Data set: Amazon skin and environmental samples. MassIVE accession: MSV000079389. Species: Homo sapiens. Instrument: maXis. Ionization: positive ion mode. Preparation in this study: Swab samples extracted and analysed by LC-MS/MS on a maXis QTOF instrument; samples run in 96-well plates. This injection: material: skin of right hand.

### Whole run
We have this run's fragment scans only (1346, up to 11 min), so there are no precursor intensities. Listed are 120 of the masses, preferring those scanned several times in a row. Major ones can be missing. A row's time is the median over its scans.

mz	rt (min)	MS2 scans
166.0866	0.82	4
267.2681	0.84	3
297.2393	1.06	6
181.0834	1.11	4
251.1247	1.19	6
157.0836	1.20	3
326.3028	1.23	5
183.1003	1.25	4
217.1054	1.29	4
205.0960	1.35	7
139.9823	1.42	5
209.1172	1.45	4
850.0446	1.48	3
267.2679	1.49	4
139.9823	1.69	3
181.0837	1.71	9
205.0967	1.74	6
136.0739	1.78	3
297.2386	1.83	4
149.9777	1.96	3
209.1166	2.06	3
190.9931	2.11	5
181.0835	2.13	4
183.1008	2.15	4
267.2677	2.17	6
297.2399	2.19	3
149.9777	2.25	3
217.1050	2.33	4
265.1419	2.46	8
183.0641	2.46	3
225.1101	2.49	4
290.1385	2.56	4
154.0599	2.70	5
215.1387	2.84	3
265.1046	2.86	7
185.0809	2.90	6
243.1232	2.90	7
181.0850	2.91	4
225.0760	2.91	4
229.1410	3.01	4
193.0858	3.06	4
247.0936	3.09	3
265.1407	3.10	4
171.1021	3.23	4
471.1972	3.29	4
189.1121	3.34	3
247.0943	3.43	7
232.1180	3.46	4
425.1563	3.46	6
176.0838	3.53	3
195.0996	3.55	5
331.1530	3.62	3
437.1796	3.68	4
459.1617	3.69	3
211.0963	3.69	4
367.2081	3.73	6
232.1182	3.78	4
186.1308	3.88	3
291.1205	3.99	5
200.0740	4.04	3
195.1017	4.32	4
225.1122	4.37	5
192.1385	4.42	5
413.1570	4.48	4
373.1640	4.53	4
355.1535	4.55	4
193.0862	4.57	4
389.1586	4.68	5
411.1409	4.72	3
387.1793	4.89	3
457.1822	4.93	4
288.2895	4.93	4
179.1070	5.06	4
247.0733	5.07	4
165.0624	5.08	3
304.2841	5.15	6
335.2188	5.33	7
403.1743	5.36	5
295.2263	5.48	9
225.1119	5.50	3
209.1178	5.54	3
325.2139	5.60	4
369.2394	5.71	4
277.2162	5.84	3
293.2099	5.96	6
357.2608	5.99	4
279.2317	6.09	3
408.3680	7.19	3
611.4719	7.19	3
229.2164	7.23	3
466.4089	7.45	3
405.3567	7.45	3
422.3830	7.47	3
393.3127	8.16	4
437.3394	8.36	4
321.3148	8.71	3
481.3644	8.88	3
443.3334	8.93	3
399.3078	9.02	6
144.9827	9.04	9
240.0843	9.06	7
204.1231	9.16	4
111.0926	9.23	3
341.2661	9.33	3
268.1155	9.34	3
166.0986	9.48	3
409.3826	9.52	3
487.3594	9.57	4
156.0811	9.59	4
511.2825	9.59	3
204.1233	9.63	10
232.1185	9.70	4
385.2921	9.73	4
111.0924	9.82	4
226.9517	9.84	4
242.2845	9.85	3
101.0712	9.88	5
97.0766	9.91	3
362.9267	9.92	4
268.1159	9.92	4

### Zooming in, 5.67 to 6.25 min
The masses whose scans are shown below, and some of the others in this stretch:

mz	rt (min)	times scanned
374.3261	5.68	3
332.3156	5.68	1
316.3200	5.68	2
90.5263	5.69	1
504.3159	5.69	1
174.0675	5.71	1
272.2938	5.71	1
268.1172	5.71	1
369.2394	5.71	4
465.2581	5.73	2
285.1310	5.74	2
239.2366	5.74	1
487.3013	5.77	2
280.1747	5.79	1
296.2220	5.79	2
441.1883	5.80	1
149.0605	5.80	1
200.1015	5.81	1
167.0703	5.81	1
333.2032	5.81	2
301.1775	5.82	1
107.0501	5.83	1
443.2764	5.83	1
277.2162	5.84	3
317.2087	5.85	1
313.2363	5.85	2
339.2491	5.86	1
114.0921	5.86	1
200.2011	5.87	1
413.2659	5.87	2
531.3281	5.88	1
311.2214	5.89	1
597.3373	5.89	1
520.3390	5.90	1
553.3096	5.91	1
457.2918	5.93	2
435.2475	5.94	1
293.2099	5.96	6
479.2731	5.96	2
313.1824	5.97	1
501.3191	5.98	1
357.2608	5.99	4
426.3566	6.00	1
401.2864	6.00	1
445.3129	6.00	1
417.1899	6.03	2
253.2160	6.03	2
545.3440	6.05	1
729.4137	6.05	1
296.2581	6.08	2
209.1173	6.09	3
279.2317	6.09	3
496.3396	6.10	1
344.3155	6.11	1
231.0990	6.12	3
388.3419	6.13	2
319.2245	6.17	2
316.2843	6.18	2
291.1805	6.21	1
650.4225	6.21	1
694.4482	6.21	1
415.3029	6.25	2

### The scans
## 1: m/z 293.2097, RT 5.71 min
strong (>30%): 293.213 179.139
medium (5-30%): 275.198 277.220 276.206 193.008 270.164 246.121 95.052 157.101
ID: Tentative composition C18H29O3+. A better scan would help confirm this. Much of the strong signal is not assigned to this ion.

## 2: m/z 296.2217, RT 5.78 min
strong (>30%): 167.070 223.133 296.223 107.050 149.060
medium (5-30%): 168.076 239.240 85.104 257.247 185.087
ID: Ion C17H30NO3+, likely [M+H]+ of C17H29NO3; structure open.

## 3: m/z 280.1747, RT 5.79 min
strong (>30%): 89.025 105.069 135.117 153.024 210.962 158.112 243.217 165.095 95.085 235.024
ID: Tentative composition C12H26NO6+. This ion alone may not settle the call. Much of the strong signal is not assigned to this ion.

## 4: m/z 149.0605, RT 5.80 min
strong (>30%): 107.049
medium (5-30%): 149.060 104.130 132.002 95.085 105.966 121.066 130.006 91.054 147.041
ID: Ion C9H9O2+, likely [M+H]+ of C9H8O2; structure open.
Annotated peaks:
91.054 C7H7+ loss of C2H2O2
107.049 C7H7O+ loss of C2H2O
149.060 C9H9O2+ (precursor)

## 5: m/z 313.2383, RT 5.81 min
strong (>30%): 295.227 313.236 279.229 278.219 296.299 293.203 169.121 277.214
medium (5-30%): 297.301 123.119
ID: Ion C18H33O4+, likely [M+H]+ of C18H32O4; structure open. Much of the strong signal is not assigned to this ion.

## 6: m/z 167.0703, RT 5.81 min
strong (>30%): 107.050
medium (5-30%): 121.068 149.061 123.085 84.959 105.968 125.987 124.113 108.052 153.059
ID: Ion C9H11O3+, likely [M+H]+ of C9H10O3; structure open.
Annotated peaks:
107.050 C7H7O+ loss of C2H4O2

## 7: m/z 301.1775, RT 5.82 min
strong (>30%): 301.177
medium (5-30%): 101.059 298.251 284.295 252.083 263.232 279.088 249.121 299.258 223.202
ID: Tentative composition C17H26NaO3+. This ion alone may not settle the call.

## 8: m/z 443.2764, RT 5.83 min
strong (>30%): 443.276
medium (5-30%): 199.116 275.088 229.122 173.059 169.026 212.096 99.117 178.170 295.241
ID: Tentative composition C20H44O8P+. A better scan would help confirm this.

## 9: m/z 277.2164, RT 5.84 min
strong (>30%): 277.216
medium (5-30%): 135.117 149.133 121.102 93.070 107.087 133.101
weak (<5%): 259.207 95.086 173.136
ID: Ion formula C18H29O2+; adduct and structure open.
Annotated peaks:
93.070 C7H9+
95.086 C7H11+
121.102 C9H13+
133.101 C10H13+
135.117 C10H15+
149.133 C11H17+
259.207 C18H27O+ loss of H2O
277.216 C18H29O2+ (precursor)

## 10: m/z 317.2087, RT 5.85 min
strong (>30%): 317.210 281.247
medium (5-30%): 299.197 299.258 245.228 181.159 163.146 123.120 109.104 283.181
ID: Ion formula C18H30NaO3+; adduct and structure open. This ion alone may not settle the call.

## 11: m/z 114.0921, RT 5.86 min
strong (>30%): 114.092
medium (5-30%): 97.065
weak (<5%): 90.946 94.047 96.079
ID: Ion formula C6H12NO+; adduct and structure open. A better scan would help confirm this.

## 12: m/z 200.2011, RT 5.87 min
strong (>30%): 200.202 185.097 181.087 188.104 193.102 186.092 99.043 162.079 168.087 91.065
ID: Tentative composition C12H26NO+. Much of the strong signal is not assigned to this ion.

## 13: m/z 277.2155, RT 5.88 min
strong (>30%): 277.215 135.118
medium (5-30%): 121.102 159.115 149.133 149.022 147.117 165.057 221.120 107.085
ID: Tentative composition C18H29O2+.

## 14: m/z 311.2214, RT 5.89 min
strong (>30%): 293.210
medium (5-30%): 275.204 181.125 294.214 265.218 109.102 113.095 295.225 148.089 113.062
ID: Ion C18H31O4+, likely [M+H]+ of C18H30O4; structure open.

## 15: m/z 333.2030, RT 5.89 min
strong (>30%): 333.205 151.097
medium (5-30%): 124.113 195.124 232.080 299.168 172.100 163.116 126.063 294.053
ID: Elutes with scan 14, and the two masses fit one molecule, C18H30O4, as [M+H]+ there and [M+Na]+ here. The ion is then C18H30NaO4+.

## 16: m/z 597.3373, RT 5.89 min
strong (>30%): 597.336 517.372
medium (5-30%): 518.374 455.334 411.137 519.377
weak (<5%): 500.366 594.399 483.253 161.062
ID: Precursor loses HPO3 to 517.372.

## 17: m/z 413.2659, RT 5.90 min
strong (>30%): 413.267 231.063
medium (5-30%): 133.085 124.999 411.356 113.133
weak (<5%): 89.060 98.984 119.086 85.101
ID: Ion C19H42O7P+, likely [M+H]+ of C19H41O7P; structure open. Class: Organic phosphoric acids and derivatives. A better scan would help confirm this.
Annotated peaks:
85.101 C6H13+
89.060 C4H9O2+
98.984 H4O4P+
113.133 C8H17+
119.086 C9H11+
124.999 C2H6O4P+
133.085 C6H13O3+
231.063 C6H16O7P+
413.267 C19H42O7P+ (precursor)
Ranked candidates for C19H41O7P [M+H]+:
2-[2-(2-tridecoxyethoxy)ethoxy]ethyl dihydrogen phosphate, CCCCCCCCCCCCCOCCOCCOCCOP(=O)(O)O, p=0.30
CC(C)CCCCCCCCCCOCCOCCOCCOP(=O)(O)O, p=0.19
CCCCCCCCCCCCCOP(=O)(O)OCCOCCOCCO, p=0.03
not listed, p=0.48

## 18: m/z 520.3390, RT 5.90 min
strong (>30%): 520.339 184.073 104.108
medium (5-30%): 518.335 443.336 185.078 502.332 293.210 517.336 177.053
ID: lysophosphatidylcholine; LPC 18:2; C26H50NO7P; [M+H]+.
Annotated peaks:
184.073 C5H15NO4P+
293.210 C18H29O3+
502.332 C26H49NO6P+ loss of H2O
520.339 C26H51NO7P+ (precursor)

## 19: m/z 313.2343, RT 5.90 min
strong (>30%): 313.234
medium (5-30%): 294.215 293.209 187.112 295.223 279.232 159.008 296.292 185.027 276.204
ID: Precursor loses H2O to 295.223.

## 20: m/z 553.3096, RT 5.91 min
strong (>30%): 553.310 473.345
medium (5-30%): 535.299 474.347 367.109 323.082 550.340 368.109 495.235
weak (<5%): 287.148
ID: Precursor loses H2O to 535.299, HPO3 to 473.345.

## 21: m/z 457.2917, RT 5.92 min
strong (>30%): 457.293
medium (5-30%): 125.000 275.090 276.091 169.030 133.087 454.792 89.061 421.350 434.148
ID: Low-mass fragments fit 133.087 C6H13O3+. Possible markers: 133.087 (polyethylene glycol unit).

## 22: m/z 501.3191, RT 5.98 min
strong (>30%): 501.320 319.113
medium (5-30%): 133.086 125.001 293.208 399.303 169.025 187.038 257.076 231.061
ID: No annotation.

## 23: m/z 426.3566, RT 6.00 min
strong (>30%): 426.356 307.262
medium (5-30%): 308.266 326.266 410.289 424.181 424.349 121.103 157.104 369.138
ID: Not annotated.

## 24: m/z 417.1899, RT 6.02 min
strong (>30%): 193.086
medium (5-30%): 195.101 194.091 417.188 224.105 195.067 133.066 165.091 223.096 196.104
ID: Ion formula C23H29O7+; adduct and structure open.
Annotated peaks:
165.091 C10H13O2+
193.086 C11H13O3+
195.101 C11H15O3+
223.096 C12H15O4+
417.188 C23H29O7+ (precursor)

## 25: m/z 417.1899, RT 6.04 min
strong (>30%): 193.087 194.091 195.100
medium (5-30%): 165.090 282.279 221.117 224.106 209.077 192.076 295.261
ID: Tentative composition C23H29O7+. A better scan would help confirm this.

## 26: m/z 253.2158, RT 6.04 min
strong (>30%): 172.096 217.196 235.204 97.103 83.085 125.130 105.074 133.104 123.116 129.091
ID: Ion formula C16H29O2+; adduct and structure open.

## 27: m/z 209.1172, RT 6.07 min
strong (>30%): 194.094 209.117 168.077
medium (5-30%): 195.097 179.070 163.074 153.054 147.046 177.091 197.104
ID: Ion formula C12H17O3+; adduct and structure open. A better scan would help confirm this.
Annotated peaks:
153.054 C8H9O3+ loss of C4H8
168.077 C9H12O3+•
177.091 C11H13O2+ loss of CH4O
179.070 C10H11O3+ loss of C2H6
194.094 C11H14O3+•
209.117 C12H17O3+ (precursor)
Ranked candidates for C12H16O3 [M+H]+:
Elemicin, C=CCc1cc(OC)c(OC)c(OC)c1, p=0.21
gamma-Asarone, C=CCc1cc(OC)c(OC)cc1OC, p=0.16
alpha-Asarone, CC=Cc1cc(OC)c(OC)cc1OC, p=0.12
Isoelemicin, CC=Cc1cc(OC)c(OC)c(OC)c1, p=0.10
1-ethoxy-2-methoxy-4-prop-2-enoxybenzene, C=CCOc1ccc(OCC)c(OC)c1, p=0.05
not listed, p=0.36

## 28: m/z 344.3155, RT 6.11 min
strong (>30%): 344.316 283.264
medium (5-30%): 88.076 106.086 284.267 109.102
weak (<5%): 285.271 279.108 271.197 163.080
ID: Ion C20H42NO3+, likely [M+H]+ of C20H41NO3; structure open. Class: Fatty Acyls.
Annotated peaks:
88.076 C4H10NO+
106.086 C4H12NO2+
109.102 C8H13+
283.264 C18H35O2+ loss of C2H7NO
344.316 C20H42NO3+ (precursor)
Ranked candidates for C20H41NO3 [M+H]+:
N,N-bis(2-hydroxyethyl)hexadecanamide, CCCCCCCCCCCCCCCC(=O)N(CCO)CCO, p=0.38
not listed, p=0.62

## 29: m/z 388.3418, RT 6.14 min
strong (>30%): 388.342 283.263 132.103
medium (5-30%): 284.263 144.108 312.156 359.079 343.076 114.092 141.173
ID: Tentative composition C22H46NO4+. Class: Fatty Acyls.
Annotated peaks:
114.092 C6H12NO+
132.103 C6H14NO2+
283.263 C18H35O2+
388.342 C22H46NO4+ (precursor)
Ranked candidates for C22H45NO4 [M+H]+:
2-[bis(2-hydroxyethyl)amino]ethyl hexadecanoate, CCCCCCCCCCCCCCCC(=O)OCCN(CCO)CCO, p=0.29
2-[2-(2-aminoethoxy)ethoxy]ethyl hexadecanoate, CCCCCCCCCCCCCCCC(=O)OCCOCCOCCN, p=0.04
not listed, p=0.67

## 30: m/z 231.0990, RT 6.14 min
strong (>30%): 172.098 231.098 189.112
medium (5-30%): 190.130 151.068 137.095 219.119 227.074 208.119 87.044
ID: Tentative composition C12H16NaO3+. This ion alone may not settle the call. Much of the strong signal is not assigned to this ion.

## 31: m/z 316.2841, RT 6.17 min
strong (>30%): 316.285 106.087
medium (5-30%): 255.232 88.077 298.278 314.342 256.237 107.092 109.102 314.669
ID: Ion C18H38NO3+, likely [M+H]+ of C18H37NO3; structure open. Class: Fatty Acyls.
Annotated peaks:
106.087 C4H12NO2+
109.102 C8H13+
255.232 C16H31O2+ loss of C2H7NO
316.285 C18H38NO3+ (precursor)
Ranked candidates for C18H37NO3 [M+H]+:
N,N-bis(2-hydroxyethyl)tetradecanamide, CCCCCCCCCCCCCC(=O)N(CCO)CCO, p=0.45
not listed, p=0.55

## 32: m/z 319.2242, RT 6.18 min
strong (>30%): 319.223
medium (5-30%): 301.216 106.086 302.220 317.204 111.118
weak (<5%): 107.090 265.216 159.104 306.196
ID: Tentative composition C18H32NaO3+. This ion alone may not settle the call.

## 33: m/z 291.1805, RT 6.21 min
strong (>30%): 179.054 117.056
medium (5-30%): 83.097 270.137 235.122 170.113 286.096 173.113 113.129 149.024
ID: Tentative composition C14H27O6+.
Annotated peaks:
117.056 C5H9O3+
179.054 C6H11O6+
Ranked candidates for C14H26O6 [M+H]+:
butan-2-yl 3-butan-2-yloxycarbonyloxybutan-2-yl carbonate, CCC(C)OC(=O)OC(C)C(C)OC(=O)OC(C)CC, p=0.20
tert-butyl 3-(2-methylpropoxycarbonyloxy)butyl carbonate, CC(C)COC(=O)OC(C)CCOC(=O)OC(C)(C)C, p=0.07
CC(OC(=O)OC(C)(C)C)C(C)OC(=O)OC(C)(C)C, p=0.04
not listed, p=0.69

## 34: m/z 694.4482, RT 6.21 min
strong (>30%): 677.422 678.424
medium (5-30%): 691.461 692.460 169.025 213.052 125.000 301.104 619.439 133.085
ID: Precursor loses NH3 to 677.422.

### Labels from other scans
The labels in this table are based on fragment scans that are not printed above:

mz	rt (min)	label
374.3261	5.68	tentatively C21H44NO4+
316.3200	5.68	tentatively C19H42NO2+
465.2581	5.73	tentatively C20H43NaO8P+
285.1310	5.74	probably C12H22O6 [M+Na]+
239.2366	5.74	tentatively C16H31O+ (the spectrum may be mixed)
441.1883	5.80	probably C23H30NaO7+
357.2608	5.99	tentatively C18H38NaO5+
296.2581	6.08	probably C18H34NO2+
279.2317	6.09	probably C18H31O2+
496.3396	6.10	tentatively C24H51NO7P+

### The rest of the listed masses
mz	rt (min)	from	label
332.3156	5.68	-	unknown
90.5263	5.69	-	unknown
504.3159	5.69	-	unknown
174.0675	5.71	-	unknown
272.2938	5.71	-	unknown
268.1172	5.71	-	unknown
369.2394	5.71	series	probably an ethoxylated polymer, in a series with steps of C2H4O
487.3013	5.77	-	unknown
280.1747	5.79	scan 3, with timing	probably [M+NH4]+ of the molecule that gives 285.1310 (C12H22O6)
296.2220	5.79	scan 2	probably C17H29NO3 [M+H]+
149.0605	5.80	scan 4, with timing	probably [M+H-H2O]+ of the molecule that gives 167.0703 (C9H10O3)
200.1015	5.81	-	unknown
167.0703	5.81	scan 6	probably C9H10O3 [M+H]+
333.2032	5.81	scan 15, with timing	probably [M+Na]+ of the molecule that gives 311.2214 (C18H30O4)
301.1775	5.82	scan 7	tentatively C17H26NaO3+
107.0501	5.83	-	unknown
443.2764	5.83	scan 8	tentatively C20H44O8P+
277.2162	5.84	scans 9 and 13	C18H29O2+
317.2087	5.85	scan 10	probably C18H30NaO3+
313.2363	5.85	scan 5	probably C18H32O4 [M+H]+ (the spectrum may be mixed)
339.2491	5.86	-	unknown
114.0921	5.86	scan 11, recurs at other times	probably C6H12NO+ (perhaps background, or a peak's tail)
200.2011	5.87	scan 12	tentatively C12H26NO+ (the spectrum may be mixed)
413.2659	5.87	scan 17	probably C19H41O7P [M+H]+, in a PEG-type series, so probably a contaminant
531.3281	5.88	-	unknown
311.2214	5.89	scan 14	probably C18H30O4 [M+H]+
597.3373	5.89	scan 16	unknown
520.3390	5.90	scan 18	LPC 18:2, C26H50NO7P [M+H]+
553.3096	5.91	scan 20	unknown
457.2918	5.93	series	probably an ethoxylated polymer, in a series with steps of C2H4O
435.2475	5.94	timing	probably [M+Na]+ of the molecule that gives 413.2659 (C19H41O7P), in a PEG-type series, so probably a contaminant
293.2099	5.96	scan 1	tentatively C18H29O3+ (the spectrum may be mixed)
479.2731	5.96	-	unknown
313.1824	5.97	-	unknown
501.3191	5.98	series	probably an ethoxylated polymer, in a series with steps of C2H4O
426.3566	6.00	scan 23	unknown
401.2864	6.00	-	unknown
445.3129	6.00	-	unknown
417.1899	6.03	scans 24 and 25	C23H29O7+
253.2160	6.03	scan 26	probably C16H29O2+
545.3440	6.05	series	probably an ethoxylated polymer, in a series with steps of C2H4O
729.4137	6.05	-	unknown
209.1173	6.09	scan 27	probably C12H17O3+
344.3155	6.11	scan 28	probably C20H41NO3 [M+H]+
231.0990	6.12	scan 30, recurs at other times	tentatively C12H16NaO3+ (the spectrum may be mixed) (perhaps background, or a peak's tail)
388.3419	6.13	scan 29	tentatively C22H46NO4+
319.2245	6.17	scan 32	tentatively C18H32NaO3+
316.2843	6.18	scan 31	probably C18H37NO3 [M+H]+
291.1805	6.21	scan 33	tentatively C14H27O6+
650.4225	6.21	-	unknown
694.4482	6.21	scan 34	unknown
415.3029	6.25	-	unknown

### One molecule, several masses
- At 5.74 min, 2 masses probably come from one molecule, C12H22O6: 285.1310 [M+Na]+ and 280.1747 [M+NH4]+.
- At 5.81 min, 2 masses probably come from one molecule, C9H10O3: 167.0703 [M+H]+ and 149.0605 [M+H-H2O]+.
- At 5.87 min, 2 masses probably come from one molecule, C19H41O7P, in a PEG-type series, so probably a contaminant: 413.2659 [M+H]+ and 435.2475 [M+Na]+.
- At 5.89 min, 2 masses probably come from one molecule, C18H30O4: 311.2214 [M+H]+ and 333.2032 [M+Na]+.